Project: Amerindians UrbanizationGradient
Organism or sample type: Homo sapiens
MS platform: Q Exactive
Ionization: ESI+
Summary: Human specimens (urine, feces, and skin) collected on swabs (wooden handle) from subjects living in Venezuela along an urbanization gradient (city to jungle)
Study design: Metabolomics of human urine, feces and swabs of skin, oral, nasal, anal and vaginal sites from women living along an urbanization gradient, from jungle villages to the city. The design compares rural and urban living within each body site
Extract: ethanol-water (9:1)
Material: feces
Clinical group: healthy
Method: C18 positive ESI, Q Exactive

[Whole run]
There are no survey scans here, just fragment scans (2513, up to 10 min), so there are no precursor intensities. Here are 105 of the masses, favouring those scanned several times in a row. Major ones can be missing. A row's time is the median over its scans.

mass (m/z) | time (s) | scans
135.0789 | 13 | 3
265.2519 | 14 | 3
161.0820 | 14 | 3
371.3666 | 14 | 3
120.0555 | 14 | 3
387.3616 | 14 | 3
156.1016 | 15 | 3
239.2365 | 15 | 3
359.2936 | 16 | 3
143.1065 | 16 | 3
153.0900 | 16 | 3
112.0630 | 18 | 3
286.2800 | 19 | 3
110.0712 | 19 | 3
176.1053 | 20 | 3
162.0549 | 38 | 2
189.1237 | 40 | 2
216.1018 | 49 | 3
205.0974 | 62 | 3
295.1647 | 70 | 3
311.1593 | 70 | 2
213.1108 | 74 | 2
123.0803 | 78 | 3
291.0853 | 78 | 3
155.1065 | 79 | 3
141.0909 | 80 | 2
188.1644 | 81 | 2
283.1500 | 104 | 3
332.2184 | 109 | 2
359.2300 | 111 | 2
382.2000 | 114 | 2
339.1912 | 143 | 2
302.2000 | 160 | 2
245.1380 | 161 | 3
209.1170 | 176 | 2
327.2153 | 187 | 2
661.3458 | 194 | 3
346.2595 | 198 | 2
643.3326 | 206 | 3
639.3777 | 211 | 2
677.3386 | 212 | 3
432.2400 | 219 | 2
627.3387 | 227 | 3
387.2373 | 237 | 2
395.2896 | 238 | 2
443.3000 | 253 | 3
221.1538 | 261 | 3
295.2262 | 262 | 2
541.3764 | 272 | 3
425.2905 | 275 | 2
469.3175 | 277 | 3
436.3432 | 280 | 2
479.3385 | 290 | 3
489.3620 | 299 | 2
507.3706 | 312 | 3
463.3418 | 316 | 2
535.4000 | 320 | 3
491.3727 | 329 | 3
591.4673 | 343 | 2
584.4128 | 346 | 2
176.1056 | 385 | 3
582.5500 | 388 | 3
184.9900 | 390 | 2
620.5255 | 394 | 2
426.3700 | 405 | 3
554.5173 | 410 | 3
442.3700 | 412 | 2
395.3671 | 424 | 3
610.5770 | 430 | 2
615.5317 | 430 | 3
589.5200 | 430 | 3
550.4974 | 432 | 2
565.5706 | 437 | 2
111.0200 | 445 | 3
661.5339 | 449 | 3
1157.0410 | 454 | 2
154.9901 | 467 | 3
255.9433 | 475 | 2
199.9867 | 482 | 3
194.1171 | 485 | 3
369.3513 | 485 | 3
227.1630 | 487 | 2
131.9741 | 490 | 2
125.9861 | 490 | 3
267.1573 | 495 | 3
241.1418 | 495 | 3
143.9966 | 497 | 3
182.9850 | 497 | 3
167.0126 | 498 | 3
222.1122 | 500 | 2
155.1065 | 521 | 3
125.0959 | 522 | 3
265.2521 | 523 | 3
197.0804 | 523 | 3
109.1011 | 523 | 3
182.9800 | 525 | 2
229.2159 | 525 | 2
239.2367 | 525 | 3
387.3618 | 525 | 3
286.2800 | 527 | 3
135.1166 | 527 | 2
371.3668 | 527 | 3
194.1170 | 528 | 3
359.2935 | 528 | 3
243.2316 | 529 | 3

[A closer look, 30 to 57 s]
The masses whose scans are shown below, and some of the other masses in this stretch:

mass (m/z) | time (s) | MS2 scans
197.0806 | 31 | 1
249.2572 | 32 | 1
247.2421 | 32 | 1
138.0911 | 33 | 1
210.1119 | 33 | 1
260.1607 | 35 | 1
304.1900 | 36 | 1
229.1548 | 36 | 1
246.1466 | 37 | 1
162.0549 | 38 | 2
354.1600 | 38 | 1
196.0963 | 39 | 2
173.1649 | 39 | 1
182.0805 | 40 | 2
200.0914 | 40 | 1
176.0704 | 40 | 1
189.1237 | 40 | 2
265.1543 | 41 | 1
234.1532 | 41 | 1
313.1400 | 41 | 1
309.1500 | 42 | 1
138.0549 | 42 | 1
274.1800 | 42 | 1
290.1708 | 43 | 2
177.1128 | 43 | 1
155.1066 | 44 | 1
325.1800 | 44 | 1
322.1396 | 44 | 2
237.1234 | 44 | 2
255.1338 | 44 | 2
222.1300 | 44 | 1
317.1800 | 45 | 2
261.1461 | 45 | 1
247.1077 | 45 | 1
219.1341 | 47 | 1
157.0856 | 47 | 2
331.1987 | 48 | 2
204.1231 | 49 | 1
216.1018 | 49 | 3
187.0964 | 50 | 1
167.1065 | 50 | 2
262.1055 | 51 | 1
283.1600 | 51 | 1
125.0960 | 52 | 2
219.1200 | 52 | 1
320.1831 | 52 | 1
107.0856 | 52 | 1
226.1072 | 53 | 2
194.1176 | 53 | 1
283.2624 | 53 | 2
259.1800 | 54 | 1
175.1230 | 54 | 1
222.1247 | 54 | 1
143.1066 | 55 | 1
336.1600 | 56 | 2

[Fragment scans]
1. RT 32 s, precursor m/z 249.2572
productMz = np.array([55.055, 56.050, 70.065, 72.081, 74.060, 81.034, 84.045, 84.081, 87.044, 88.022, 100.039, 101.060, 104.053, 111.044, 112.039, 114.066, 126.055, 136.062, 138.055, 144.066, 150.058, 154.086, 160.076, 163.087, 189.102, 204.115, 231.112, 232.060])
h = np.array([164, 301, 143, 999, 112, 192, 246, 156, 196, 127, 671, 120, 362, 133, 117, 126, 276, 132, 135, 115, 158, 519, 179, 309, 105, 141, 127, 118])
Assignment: Low-mass fragments fit 55.055 C4H7+.

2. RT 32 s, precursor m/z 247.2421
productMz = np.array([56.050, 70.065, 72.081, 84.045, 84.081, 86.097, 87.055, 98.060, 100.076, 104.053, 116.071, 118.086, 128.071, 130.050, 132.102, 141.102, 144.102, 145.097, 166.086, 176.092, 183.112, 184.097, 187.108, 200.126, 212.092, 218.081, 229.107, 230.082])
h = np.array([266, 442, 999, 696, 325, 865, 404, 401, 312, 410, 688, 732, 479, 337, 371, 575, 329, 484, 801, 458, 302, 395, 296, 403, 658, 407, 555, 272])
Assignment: Unknown.

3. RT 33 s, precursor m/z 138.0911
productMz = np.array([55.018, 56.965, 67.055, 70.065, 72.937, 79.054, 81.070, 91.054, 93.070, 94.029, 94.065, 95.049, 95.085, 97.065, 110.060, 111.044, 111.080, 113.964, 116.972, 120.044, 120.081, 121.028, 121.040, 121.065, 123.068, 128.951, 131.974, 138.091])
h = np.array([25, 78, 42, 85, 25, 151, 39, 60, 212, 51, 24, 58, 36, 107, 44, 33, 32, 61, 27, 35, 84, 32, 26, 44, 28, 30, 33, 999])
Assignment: Ion formula C8H12NO+; adduct and structure open.

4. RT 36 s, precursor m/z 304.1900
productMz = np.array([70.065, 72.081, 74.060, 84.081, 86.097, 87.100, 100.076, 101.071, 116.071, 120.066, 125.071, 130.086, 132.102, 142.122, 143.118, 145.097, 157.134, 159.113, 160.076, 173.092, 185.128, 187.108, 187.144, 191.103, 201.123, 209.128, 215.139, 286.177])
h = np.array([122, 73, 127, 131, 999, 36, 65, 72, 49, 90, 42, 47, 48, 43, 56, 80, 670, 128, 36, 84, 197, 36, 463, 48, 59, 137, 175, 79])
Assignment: Low-mass fragments fit 120.066 C4H10NO3+, 86.097 C5H12N+, 84.081 C5H10N+, 74.060 C3H8NO+, 70.065 C4H8N+.

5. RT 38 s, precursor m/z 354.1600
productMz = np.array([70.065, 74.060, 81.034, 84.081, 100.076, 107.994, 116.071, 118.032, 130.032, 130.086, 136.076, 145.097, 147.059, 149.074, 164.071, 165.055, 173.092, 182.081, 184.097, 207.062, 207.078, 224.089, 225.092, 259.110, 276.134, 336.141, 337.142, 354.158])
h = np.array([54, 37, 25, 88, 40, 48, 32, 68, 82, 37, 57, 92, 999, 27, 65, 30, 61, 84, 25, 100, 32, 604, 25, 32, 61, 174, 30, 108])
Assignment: Low-mass fragments fit 84.081 C5H10N+, 70.065 C4H8N+.

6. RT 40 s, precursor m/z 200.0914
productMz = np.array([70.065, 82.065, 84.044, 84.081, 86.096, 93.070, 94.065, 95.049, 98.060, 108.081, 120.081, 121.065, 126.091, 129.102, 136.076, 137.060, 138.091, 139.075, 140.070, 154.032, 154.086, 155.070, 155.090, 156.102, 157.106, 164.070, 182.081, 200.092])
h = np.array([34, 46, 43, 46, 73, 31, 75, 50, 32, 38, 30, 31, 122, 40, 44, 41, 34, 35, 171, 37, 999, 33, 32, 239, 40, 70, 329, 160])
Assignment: Tentative composition C9H14NO4+.

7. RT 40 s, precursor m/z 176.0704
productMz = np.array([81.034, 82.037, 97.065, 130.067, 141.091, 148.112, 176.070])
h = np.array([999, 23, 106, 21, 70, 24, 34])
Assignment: Ion formula C10H10NO2+; adduct and structure open.

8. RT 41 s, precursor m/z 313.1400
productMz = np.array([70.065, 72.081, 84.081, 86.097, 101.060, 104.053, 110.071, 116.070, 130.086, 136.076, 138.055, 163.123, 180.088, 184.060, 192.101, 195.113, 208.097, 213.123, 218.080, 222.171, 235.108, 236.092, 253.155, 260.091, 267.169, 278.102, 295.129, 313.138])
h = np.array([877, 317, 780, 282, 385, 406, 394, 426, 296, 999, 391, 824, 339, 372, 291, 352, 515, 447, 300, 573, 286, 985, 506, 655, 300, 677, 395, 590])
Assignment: Neutral losses: H2O to 295.129, H2O + NH3 to 278.102. Tentative composition C14H21N2O6+.

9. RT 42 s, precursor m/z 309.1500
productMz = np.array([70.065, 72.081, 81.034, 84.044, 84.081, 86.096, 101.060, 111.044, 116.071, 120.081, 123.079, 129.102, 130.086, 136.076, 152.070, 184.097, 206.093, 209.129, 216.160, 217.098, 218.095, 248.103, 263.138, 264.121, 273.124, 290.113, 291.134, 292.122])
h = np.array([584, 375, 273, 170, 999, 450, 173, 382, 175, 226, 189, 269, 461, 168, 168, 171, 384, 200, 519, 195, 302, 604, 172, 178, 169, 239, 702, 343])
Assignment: Neutral losses: NH3 to 292.122. Low-mass fragments fit 120.081 C8H10N+, 86.096 C5H12N+, 84.081 C5H10N+, 72.081 C4H10N+, 70.065 C4H8N+.

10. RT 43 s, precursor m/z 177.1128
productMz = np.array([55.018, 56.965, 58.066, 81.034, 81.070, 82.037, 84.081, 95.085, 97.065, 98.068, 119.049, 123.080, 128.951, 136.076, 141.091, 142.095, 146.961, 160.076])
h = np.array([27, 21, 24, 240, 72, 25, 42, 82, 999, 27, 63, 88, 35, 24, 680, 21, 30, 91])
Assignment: Ion C8H17O4+, likely [M+H]+ of C8H16O4; structure open.
Structure candidates for C8H16O4 [M+H]+, most likely first: CC(O)C1(O)CCC(O)OC1C (in silico): 0.18; 2,3-Dihydropyrenophorolic acid, CC(O)CCC(O)CCC(=O)O: 0.04; other: 0.78

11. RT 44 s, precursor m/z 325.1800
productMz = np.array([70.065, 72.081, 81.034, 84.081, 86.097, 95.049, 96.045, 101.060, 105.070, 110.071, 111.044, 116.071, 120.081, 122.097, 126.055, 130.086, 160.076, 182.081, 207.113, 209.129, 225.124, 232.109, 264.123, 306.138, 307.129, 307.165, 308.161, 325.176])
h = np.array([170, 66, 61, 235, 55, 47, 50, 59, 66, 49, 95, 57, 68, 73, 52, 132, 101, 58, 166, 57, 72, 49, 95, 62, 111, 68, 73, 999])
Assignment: Low-mass fragments fit 122.097 C8H12N+, 120.081 C8H10N+, 105.070 C8H9+, 84.081 C5H10N+, 70.065 C4H8N+.

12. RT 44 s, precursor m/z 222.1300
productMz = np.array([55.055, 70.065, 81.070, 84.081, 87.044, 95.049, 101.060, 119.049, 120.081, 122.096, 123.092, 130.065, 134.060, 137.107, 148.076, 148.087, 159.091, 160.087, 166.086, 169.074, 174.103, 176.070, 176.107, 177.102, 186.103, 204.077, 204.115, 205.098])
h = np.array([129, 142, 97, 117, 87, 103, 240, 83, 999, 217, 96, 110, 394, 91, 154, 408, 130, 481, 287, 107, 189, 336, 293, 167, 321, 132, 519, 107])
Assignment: Low-mass fragments fit 122.096 C8H12N+, 120.081 C8H10N+, 84.081 C5H10N+, 70.065 C4H8N+, 55.055 C4H7+.

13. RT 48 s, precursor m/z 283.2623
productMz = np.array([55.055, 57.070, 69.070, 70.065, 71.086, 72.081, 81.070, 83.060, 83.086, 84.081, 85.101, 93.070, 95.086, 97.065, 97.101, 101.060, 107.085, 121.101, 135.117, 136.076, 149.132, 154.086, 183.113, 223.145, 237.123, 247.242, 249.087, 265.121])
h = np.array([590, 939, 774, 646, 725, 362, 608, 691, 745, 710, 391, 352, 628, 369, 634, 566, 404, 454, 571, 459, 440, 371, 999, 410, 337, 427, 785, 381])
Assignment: Neutral losses: 2 H2O to 247.242. Low-mass fragments fit 83.086 C6H11+, 83.060 C4H7N2+, 71.086 C5H11+, 69.070 C5H9+, 57.070 C4H9+.

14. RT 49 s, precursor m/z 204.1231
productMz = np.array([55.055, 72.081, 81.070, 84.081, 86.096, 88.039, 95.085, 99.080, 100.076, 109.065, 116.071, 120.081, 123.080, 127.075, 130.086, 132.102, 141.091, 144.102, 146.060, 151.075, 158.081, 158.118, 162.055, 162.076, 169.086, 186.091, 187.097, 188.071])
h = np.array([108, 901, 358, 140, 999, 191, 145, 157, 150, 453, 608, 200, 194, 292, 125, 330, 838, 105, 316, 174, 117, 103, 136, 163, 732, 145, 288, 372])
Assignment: Ion formula C9H18NO4+; adduct and structure open.

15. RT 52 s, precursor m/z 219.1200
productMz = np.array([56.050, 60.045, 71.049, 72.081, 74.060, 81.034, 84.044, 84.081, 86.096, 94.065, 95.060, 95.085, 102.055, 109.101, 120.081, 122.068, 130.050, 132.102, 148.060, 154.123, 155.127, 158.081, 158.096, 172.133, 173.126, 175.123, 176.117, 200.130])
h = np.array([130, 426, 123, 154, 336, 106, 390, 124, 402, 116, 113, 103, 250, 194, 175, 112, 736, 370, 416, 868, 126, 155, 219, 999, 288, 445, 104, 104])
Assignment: Low-mass fragments fit 120.081 C8H10N+, 109.101 C8H13+, 86.096 C5H12N+, 84.044 C4H6NO+, 74.060 C3H8NO+.

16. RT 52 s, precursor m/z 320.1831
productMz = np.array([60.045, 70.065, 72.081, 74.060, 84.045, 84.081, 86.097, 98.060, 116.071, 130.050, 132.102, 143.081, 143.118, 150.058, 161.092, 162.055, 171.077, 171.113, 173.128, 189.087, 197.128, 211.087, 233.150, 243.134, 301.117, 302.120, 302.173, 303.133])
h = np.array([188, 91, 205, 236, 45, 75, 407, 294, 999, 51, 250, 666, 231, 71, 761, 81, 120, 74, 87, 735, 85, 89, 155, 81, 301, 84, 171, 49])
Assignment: Neutral losses: H2O to 302.173. Ion C13H26N3O6+, likely [M+H]+ of C13H25N3O6; structure open. A better scan would help confirm this.
Structure candidates for C13H25N3O6 [M+H]+, most likely first: Ser-Thr-Ile, CCC(C)C(NC(=O)C(NC(=O)C(N)CO)C(C)O)C(=O)O: 0.08; Ser-Thr-Leu, CC(C)CC(NC(=O)C(NC(=O)C(N)CO)C(C)O)C(=O)O: 0.07; other: 0.85

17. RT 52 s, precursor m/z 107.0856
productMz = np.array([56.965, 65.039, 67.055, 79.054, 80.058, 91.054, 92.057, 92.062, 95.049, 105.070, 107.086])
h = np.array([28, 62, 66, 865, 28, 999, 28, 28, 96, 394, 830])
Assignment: Ion formula C8H11+; adduct and structure open.

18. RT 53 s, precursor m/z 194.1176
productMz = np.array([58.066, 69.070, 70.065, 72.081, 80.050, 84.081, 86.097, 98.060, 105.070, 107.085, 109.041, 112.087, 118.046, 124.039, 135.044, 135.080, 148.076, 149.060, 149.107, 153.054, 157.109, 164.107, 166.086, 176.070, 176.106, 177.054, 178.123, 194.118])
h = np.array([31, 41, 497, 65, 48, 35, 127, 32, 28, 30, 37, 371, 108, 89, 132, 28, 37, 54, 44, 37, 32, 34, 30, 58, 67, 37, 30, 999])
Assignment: Ion formula C11H16NO2+; adduct and structure open.

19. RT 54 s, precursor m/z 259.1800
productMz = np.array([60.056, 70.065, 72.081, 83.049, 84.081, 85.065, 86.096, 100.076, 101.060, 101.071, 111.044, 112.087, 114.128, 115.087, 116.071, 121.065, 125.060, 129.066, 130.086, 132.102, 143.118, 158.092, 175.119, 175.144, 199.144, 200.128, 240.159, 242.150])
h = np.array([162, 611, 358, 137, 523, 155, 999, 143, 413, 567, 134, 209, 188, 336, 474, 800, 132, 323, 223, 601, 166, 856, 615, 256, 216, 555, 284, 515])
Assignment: Low-mass fragments fit 101.071 C4H9N2O+, 86.096 C5H12N+, 84.081 C5H10N+, 72.081 C4H10N+, 70.065 C4H8N+.

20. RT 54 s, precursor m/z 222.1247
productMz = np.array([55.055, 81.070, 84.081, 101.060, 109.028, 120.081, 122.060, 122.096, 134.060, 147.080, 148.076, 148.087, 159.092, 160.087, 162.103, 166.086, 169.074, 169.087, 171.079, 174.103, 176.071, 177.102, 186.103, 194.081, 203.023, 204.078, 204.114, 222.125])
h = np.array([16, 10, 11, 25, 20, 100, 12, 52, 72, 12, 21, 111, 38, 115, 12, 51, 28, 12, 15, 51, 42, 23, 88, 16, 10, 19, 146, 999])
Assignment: Neutral losses: H2O to 204.114, CH3NO to 177.102. Low-mass fragments fit 122.096 C8H12N+, 120.081 C8H10N+, 84.081 C5H10N+, 81.070 C6H9+, 55.055 C4H7+. Tentative formulas, best first: C11H16N3O2+, score 0.55. Top candidate: [M+H]+ of C11H15N3O2.

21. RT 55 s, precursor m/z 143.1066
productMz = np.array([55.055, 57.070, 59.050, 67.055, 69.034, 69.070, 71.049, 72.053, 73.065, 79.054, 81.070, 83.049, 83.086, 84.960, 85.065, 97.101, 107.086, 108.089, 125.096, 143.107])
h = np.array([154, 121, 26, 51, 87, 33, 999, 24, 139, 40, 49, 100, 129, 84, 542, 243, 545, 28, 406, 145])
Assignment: Ion C8H15O2+, likely [M+H]+ of C8H14O2; structure open.

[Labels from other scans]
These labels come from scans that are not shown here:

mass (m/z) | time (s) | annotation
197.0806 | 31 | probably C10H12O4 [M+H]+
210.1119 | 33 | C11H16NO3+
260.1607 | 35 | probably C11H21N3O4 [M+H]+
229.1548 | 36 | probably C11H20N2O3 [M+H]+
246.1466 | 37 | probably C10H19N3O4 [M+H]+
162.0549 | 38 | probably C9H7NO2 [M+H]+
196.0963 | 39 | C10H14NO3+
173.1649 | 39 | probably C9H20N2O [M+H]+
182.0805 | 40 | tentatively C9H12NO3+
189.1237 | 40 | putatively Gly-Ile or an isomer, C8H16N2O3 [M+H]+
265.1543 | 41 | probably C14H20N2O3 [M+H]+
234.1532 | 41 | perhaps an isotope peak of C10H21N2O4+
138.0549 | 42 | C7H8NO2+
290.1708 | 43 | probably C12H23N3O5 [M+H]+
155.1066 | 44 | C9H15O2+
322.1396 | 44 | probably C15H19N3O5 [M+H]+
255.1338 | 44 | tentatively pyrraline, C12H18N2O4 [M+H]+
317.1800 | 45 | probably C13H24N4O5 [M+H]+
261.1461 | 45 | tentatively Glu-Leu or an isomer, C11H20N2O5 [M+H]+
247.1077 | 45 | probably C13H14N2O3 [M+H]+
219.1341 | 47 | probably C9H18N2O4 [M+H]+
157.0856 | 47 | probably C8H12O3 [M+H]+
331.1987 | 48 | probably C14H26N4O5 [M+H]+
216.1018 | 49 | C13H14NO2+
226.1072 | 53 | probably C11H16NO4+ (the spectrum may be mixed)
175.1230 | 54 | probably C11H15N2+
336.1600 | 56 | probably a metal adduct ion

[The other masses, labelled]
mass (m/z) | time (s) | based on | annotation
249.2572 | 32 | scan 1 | unassigned
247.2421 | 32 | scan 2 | unassigned
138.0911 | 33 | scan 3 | C8H12NO+
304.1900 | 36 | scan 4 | unassigned
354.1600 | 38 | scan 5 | unassigned
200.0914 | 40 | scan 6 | tentatively C9H14NO4+
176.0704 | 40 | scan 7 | C10H10NO2+
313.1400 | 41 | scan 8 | tentatively C14H21N2O6+
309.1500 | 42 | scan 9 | unassigned
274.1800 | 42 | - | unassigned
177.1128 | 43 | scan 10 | probably C8H16O4 [M+H]+
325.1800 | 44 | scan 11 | unassigned
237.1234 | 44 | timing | probably [M+H-H2O]+ of the molecule that gives 255.1338 (tentatively pyrraline)
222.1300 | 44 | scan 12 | unassigned
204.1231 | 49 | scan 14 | C9H18NO4+
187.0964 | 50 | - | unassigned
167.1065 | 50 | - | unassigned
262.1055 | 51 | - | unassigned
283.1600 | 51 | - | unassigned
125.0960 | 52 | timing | probably [M+H-H2O]+ of the molecule that gives 143.1066 (C8H14O2)
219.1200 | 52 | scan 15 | unassigned
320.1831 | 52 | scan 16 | probably C13H25N3O6 [M+H]+
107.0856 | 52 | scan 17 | C8H11+
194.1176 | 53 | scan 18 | C11H16NO2+
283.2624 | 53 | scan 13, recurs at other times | unassigned (perhaps background, or a peak's tail)
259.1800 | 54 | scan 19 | unassigned
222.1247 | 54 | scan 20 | unassigned
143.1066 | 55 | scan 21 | probably C8H14O2 [M+H]+

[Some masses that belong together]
- At 44 s, 2 masses probably come from one molecule, tentatively pyrraline (C12H18N2O4): 255.1338 [M+H]+ and 237.1234 [M+H-H2O]+.
- At 55 s, 2 masses probably come from one molecule, C8H14O2: 143.1066 [M+H]+ and 125.0960 [M+H-H2O]+.